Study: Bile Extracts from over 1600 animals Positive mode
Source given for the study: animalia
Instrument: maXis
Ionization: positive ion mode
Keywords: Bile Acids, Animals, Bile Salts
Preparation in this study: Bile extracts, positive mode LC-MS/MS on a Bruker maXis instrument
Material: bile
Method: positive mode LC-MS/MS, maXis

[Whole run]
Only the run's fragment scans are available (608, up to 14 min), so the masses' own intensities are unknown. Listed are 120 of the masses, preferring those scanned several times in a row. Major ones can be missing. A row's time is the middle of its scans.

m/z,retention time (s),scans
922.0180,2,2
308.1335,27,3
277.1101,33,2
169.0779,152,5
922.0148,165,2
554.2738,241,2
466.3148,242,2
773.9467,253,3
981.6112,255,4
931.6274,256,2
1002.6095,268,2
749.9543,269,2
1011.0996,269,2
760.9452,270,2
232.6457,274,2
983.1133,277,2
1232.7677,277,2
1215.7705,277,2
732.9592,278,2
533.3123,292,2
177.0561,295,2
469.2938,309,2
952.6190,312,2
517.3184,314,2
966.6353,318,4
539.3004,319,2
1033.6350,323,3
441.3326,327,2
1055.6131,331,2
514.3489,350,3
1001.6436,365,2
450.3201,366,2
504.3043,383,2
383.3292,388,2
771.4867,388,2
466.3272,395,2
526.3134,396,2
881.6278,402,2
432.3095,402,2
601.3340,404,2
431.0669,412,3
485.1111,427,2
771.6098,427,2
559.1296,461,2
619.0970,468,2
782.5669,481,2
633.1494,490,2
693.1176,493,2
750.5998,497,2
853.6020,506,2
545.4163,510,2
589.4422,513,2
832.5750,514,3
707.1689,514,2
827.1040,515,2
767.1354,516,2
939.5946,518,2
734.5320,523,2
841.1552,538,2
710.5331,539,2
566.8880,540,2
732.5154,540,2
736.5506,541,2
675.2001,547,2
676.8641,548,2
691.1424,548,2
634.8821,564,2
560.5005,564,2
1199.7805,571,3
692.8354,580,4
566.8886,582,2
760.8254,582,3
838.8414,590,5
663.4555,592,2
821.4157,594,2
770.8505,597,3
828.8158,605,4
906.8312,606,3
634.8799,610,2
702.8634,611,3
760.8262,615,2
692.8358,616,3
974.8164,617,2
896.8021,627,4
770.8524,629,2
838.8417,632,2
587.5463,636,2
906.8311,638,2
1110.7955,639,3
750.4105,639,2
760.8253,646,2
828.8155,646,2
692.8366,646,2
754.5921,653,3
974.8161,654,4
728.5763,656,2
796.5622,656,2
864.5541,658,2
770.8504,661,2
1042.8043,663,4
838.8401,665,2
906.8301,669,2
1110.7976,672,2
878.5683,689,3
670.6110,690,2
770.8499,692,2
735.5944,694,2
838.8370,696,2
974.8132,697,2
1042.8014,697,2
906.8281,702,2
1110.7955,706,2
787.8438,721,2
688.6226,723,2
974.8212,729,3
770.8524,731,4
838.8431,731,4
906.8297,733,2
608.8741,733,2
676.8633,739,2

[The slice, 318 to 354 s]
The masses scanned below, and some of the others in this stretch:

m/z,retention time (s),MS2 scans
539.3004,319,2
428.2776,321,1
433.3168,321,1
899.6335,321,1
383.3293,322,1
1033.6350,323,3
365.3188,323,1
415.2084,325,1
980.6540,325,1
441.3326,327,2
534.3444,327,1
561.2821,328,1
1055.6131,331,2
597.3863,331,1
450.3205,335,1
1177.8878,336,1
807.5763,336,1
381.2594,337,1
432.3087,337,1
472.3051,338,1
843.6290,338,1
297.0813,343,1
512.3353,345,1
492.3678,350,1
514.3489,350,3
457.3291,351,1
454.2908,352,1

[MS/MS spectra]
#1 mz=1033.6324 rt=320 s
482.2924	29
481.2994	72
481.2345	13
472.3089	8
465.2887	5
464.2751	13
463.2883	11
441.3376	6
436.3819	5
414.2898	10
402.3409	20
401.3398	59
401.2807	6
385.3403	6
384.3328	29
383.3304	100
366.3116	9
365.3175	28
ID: Ion formula probably C54H97O14S2+.
Peak formulas, by exact mass:
  m/z 441.3376 C29H45O3+
  m/z 401.3398 C27H45O2+
  m/z 383.3304 C27H43O+

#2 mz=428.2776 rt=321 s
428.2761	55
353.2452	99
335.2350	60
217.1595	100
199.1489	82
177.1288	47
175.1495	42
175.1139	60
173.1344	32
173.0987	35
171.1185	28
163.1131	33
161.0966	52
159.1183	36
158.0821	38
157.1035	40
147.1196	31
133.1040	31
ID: By mass alone: 171.1185 C13H15+, 159.1183 C12H15+. No formula scored well. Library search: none.

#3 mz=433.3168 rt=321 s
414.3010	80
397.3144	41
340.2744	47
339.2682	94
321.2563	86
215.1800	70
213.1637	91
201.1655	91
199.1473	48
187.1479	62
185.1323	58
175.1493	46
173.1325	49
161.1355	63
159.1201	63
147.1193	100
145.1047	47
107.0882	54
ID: No formula scored well. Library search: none.

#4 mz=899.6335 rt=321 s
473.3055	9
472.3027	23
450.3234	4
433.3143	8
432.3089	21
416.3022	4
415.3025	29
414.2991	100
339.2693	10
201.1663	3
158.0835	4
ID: Ion formula C52H87N2O10+; adduct and structure open. Class: Steroids and steroid derivatives.
Peak formulas, by exact mass:
  m/z 472.3027 C35H38N+
  m/z 339.2693 C24H35O+

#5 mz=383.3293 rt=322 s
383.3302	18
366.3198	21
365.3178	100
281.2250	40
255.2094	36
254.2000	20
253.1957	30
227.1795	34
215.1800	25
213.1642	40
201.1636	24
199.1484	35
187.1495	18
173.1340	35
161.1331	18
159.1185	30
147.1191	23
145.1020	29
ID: C27H43O+; most likely C27H46O3 as [M+H-2H2O]+. No structure assigned. Class: Steroids and steroid derivatives.
Structure candidates for C27H46O3 [M+H-2H2O]+, most likely first:
  CC(C)=CCCC(C)C1CCC2C3C(O)CC4CC(O)CCC4(C)C3CC(O)C12C 0.11
  not listed 0.89
Peak formulas, by exact mass:
  m/z 383.3302 C27H43O+ precursor
  m/z 253.1957 C19H25+
  m/z 227.1795 C17H23+
  m/z 215.1800 C16H23+
  m/z 213.1642 C16H21+
  m/z 201.1636 C15H21+
  m/z 199.1484 C15H19+
  m/z 187.1495 C14H19+
  m/z 173.1340 C13H17+
  m/z 161.1331 C12H17+
  m/z 159.1185 C12H15+
  m/z 145.1020 C11H13+

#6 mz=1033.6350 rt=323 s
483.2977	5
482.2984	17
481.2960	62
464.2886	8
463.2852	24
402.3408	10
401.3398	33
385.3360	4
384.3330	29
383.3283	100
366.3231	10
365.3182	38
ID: Ion formula probably C54H97O14S2+.

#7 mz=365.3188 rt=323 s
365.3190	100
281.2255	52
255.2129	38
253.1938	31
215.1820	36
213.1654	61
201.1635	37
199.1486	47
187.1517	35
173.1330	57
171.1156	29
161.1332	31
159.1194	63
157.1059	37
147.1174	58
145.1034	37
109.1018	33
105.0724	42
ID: Ion formula probably C27H41+.
Peak formulas, by exact mass:
  m/z 365.3190 C27H41+ precursor
  m/z 281.2255 C21H29+
  m/z 255.2129 C19H27+
  m/z 215.1820 C16H23+
  m/z 213.1654 C16H21+
  m/z 201.1635 C15H21+
  m/z 199.1486 C15H19+
  m/z 173.1330 C13H17+
  m/z 161.1332 C12H17+
  m/z 147.1174 C11H15+
  m/z 145.1034 C11H13+
  m/z 109.1018 C8H13+

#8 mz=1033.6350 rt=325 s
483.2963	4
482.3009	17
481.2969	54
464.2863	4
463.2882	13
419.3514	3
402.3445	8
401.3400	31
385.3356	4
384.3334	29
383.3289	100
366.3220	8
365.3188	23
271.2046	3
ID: Ion formula probably C54H97O14S2+.

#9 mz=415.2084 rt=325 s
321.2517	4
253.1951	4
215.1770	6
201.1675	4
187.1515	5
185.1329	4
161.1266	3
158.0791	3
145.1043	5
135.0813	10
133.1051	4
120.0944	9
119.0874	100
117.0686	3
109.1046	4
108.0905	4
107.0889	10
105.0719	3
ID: Ion formula C24H31O6+; adduct and structure open. This scan alone may not settle the call.
Peak formulas, by exact mass:
  m/z 135.0813 C9H11O+
  m/z 119.0874 C9H11+

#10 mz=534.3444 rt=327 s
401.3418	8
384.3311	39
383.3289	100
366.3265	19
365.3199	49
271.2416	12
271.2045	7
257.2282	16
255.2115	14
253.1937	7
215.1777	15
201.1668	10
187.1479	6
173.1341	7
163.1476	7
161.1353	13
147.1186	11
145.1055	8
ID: Ion formula C27H52NO7S+; adduct and structure open. This scan alone may not settle the call.

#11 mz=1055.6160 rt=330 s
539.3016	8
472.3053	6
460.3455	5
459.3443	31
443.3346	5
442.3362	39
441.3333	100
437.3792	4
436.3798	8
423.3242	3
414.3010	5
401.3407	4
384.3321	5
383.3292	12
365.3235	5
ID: C54H96NaO14S2+; most likely C27H48O7S as [2M+Na]+. No structure assigned. Class: Steroids and steroid derivatives. This ion alone may not settle the call.
Peak formulas, by exact mass:
  m/z 459.3443 C27H48NaO4+
  m/z 441.3333 C27H46NaO3+
  m/z 383.3292 C25H44NaO+

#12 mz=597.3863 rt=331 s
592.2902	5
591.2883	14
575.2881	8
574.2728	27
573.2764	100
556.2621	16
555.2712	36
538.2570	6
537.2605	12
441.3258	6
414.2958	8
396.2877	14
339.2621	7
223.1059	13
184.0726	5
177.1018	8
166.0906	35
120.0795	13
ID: Ion formula C35H53N2O6+; adduct and structure open. This scan alone may not settle the call. Much of the strong signal is not assigned to this ion.

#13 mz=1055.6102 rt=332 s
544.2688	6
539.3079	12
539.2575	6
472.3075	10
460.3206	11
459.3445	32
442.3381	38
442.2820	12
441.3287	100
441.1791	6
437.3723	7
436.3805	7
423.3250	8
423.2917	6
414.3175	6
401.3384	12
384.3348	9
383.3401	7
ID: Ion formula probably C54H96NaO14S2+. This ion alone may not settle the call. Much of the strong signal is not assigned to this ion.

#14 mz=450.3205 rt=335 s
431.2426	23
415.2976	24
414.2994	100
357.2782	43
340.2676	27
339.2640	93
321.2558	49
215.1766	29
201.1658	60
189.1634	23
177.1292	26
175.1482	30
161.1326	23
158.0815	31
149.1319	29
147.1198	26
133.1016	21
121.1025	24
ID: Likely Glycoursodeoxycholic acid, CC(CCC(=O)NCC(=O)O)C1CCC2C3C(O)CC4CC(O)CCC4(C)C3CCC12C (C26H43NO5, [M+H]+). Class: Steroids and steroid derivatives.
Structure candidates for C26H43NO5 [M+H]+, most likely first:
  Glycoursodeoxycholic acid, CC(CCC(=O)NCC(=O)O)C1CCC2C3C(O)CC4CC(O)CCC4(C)C3CCC12C 0.81
  glycodeoxycholic acid, CC(CCC(=O)NCC(=O)O)C1CCC2C3CCC4CC(O)CCC4(C)C3CC(O)C12C 0.03
  not listed 0.16
Peak formulas, by exact mass:
  m/z 414.2994 C26H40NO3+
  m/z 357.2782 C24H37O2+
  m/z 201.1658 C15H21+
  m/z 189.1634 C14H21+
  m/z 177.1292 C12H17O+
  m/z 175.1482 C13H19+
  m/z 161.1326 C12H17+
  m/z 158.0815 C7H12NO3+ (piece *C(C)CCC(=O)NCC(=O)O)
  m/z 149.1319 C11H17+
  m/z 133.1016 C10H13+
  m/z 121.1025 C9H13+

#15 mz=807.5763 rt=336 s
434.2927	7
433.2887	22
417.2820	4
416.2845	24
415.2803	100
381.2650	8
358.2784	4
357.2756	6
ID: Ion formula probably C48H80NaO8+.
Peak formulas, by exact mass:
  m/z 415.2803 C24H40NaO4+
  m/z 357.2756 C22H38NaO2+

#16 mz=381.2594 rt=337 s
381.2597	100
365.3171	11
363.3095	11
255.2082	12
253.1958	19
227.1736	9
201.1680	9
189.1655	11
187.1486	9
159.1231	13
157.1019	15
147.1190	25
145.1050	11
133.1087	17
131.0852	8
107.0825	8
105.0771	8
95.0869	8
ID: Ion formula probably C20H38NaO5+. This ion alone may not settle the call.

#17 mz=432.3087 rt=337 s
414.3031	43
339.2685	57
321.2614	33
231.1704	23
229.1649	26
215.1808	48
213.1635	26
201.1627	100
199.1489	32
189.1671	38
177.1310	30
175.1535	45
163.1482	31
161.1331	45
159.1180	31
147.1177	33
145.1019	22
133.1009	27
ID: Appears at about the same time as scan 14, and together they fit one molecule, C26H43NO5, as [M+H]+ there and [M+H-H2O]+ here. So this ion is probably C26H42NO4+.

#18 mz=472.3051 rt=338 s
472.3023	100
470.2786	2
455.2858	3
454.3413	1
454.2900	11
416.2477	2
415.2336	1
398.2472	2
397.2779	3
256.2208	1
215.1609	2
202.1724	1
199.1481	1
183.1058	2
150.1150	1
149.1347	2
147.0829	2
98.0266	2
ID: Elutes with scan 14, and together they fit one molecule, C26H43NO5, as [M+H]+ there and [M+Na]+ here. So this ion is probably C26H43NNaO5+.

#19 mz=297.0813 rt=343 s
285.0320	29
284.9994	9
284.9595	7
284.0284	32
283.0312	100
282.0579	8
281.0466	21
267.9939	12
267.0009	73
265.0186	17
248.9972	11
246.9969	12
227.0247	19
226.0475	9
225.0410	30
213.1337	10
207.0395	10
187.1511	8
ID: Reads as siloxane background ion. This scan alone may not settle the call.

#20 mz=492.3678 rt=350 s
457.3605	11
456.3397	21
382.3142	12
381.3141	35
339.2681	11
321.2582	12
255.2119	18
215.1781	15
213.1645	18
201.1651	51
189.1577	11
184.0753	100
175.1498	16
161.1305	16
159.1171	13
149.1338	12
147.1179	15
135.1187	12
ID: By mass alone: 149.1338 C11H17+, 147.1179 C11H15+, 135.1187 C10H15+. No formula scored well. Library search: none. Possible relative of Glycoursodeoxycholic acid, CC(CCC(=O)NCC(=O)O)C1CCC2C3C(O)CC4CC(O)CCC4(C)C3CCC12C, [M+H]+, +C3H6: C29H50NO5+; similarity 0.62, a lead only.

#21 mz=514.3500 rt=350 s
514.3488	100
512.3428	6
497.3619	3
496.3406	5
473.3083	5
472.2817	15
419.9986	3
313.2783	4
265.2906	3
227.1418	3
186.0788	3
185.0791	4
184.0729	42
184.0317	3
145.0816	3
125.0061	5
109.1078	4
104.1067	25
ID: Ion formula probably C24H53NO8P+. This ion alone may not settle the call.
Peak formulas, by exact mass:
  m/z 514.3488 C24H53NO8P+ precursor
  m/z 496.3406 C24H51NO7P+
  m/z 265.2906 C19H37+
  m/z 227.1418 C9H24O4P+
  m/z 184.0729 C5H15NO4P+
  m/z 104.1067 C5H14NO+

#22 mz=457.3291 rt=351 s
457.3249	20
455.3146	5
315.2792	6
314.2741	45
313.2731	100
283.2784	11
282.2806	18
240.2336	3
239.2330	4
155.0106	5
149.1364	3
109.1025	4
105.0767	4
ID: Ion formula probably C27H46NaO4+. Class: Steroids and steroid derivatives. This scan alone may not settle the call.
Structure candidates for C27H46O4 [M+Na]+, most likely first:
  3beta,7beta-Dihydroxy-5beta-cholestan-26-oic acid, CC(CCCC(C)C1CCC2C3C(O)CC4CC(O)CCC4(C)C3CCC12C)C(=O)O 0.07
  CCCC1C(O)C2C3CCC(C(C)CCC(=O)O)C3(C)CCC2C2(C)CCC(O)CC12 0.03
  not listed 0.90
Peak formulas, by exact mass:
  m/z 313.2731 C19H37O3+

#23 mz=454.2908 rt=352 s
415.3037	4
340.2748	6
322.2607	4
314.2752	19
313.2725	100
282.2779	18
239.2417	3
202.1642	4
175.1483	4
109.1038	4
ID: LPE 16:0, C21H44NO7P, [M+H]+; lysophosphatidylethanolamine by its class-specific fragments.
Peak formulas, by exact mass:
  m/z 313.2725 C19H37O3+

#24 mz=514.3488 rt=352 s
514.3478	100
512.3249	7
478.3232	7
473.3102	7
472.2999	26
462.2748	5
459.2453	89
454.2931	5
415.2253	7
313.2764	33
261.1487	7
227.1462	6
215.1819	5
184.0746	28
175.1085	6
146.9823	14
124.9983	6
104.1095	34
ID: Ion formula probably C24H53NO8P+. This ion alone may not settle the call.

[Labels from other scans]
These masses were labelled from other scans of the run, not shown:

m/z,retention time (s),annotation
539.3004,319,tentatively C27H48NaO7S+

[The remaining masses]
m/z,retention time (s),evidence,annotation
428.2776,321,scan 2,unknown
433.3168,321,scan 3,unknown
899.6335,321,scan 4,C52H87N2O10+
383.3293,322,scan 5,probably C27H46O3 [M+H-2H2O]+
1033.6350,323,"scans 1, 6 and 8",tentatively C54H97O14S2+
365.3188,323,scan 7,tentatively C27H41+
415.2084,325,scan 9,probably C24H31O6+
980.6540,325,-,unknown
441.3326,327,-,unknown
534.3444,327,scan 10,probably C27H52NO7S+
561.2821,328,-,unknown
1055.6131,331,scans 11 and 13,probably C27H48O7S [2M+Na]+
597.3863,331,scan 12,probably C35H53N2O6+ (the spectrum may be mixed)
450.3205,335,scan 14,"likely Glycoursodeoxycholic acid, C26H43NO5 [M+H]+"
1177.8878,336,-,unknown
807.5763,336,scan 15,tentatively C48H80NaO8+
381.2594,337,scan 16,tentatively C20H38NaO5+
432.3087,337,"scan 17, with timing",probably [M+H-H2O]+ of the molecule that gives 450.3205 (likely Glycoursodeoxycholic acid)
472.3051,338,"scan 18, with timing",probably [M+Na]+ of the molecule that gives 450.3205 (likely Glycoursodeoxycholic acid)
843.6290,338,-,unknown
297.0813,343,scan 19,probably a siloxane background ion
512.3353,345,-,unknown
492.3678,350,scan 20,unknown
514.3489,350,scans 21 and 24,tentatively C24H53NO8P+
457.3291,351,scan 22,tentatively C27H46NaO4+
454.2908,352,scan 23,"LPE 16:0, C21H44NO7P [M+H]+"

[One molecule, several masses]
- At 335 s, 3 masses probably come from one molecule, likely Glycoursodeoxycholic acid (C26H43NO5): 450.3205 [M+H]+, 472.3051 [M+Na]+ and 432.3087 [M+H-H2O]+.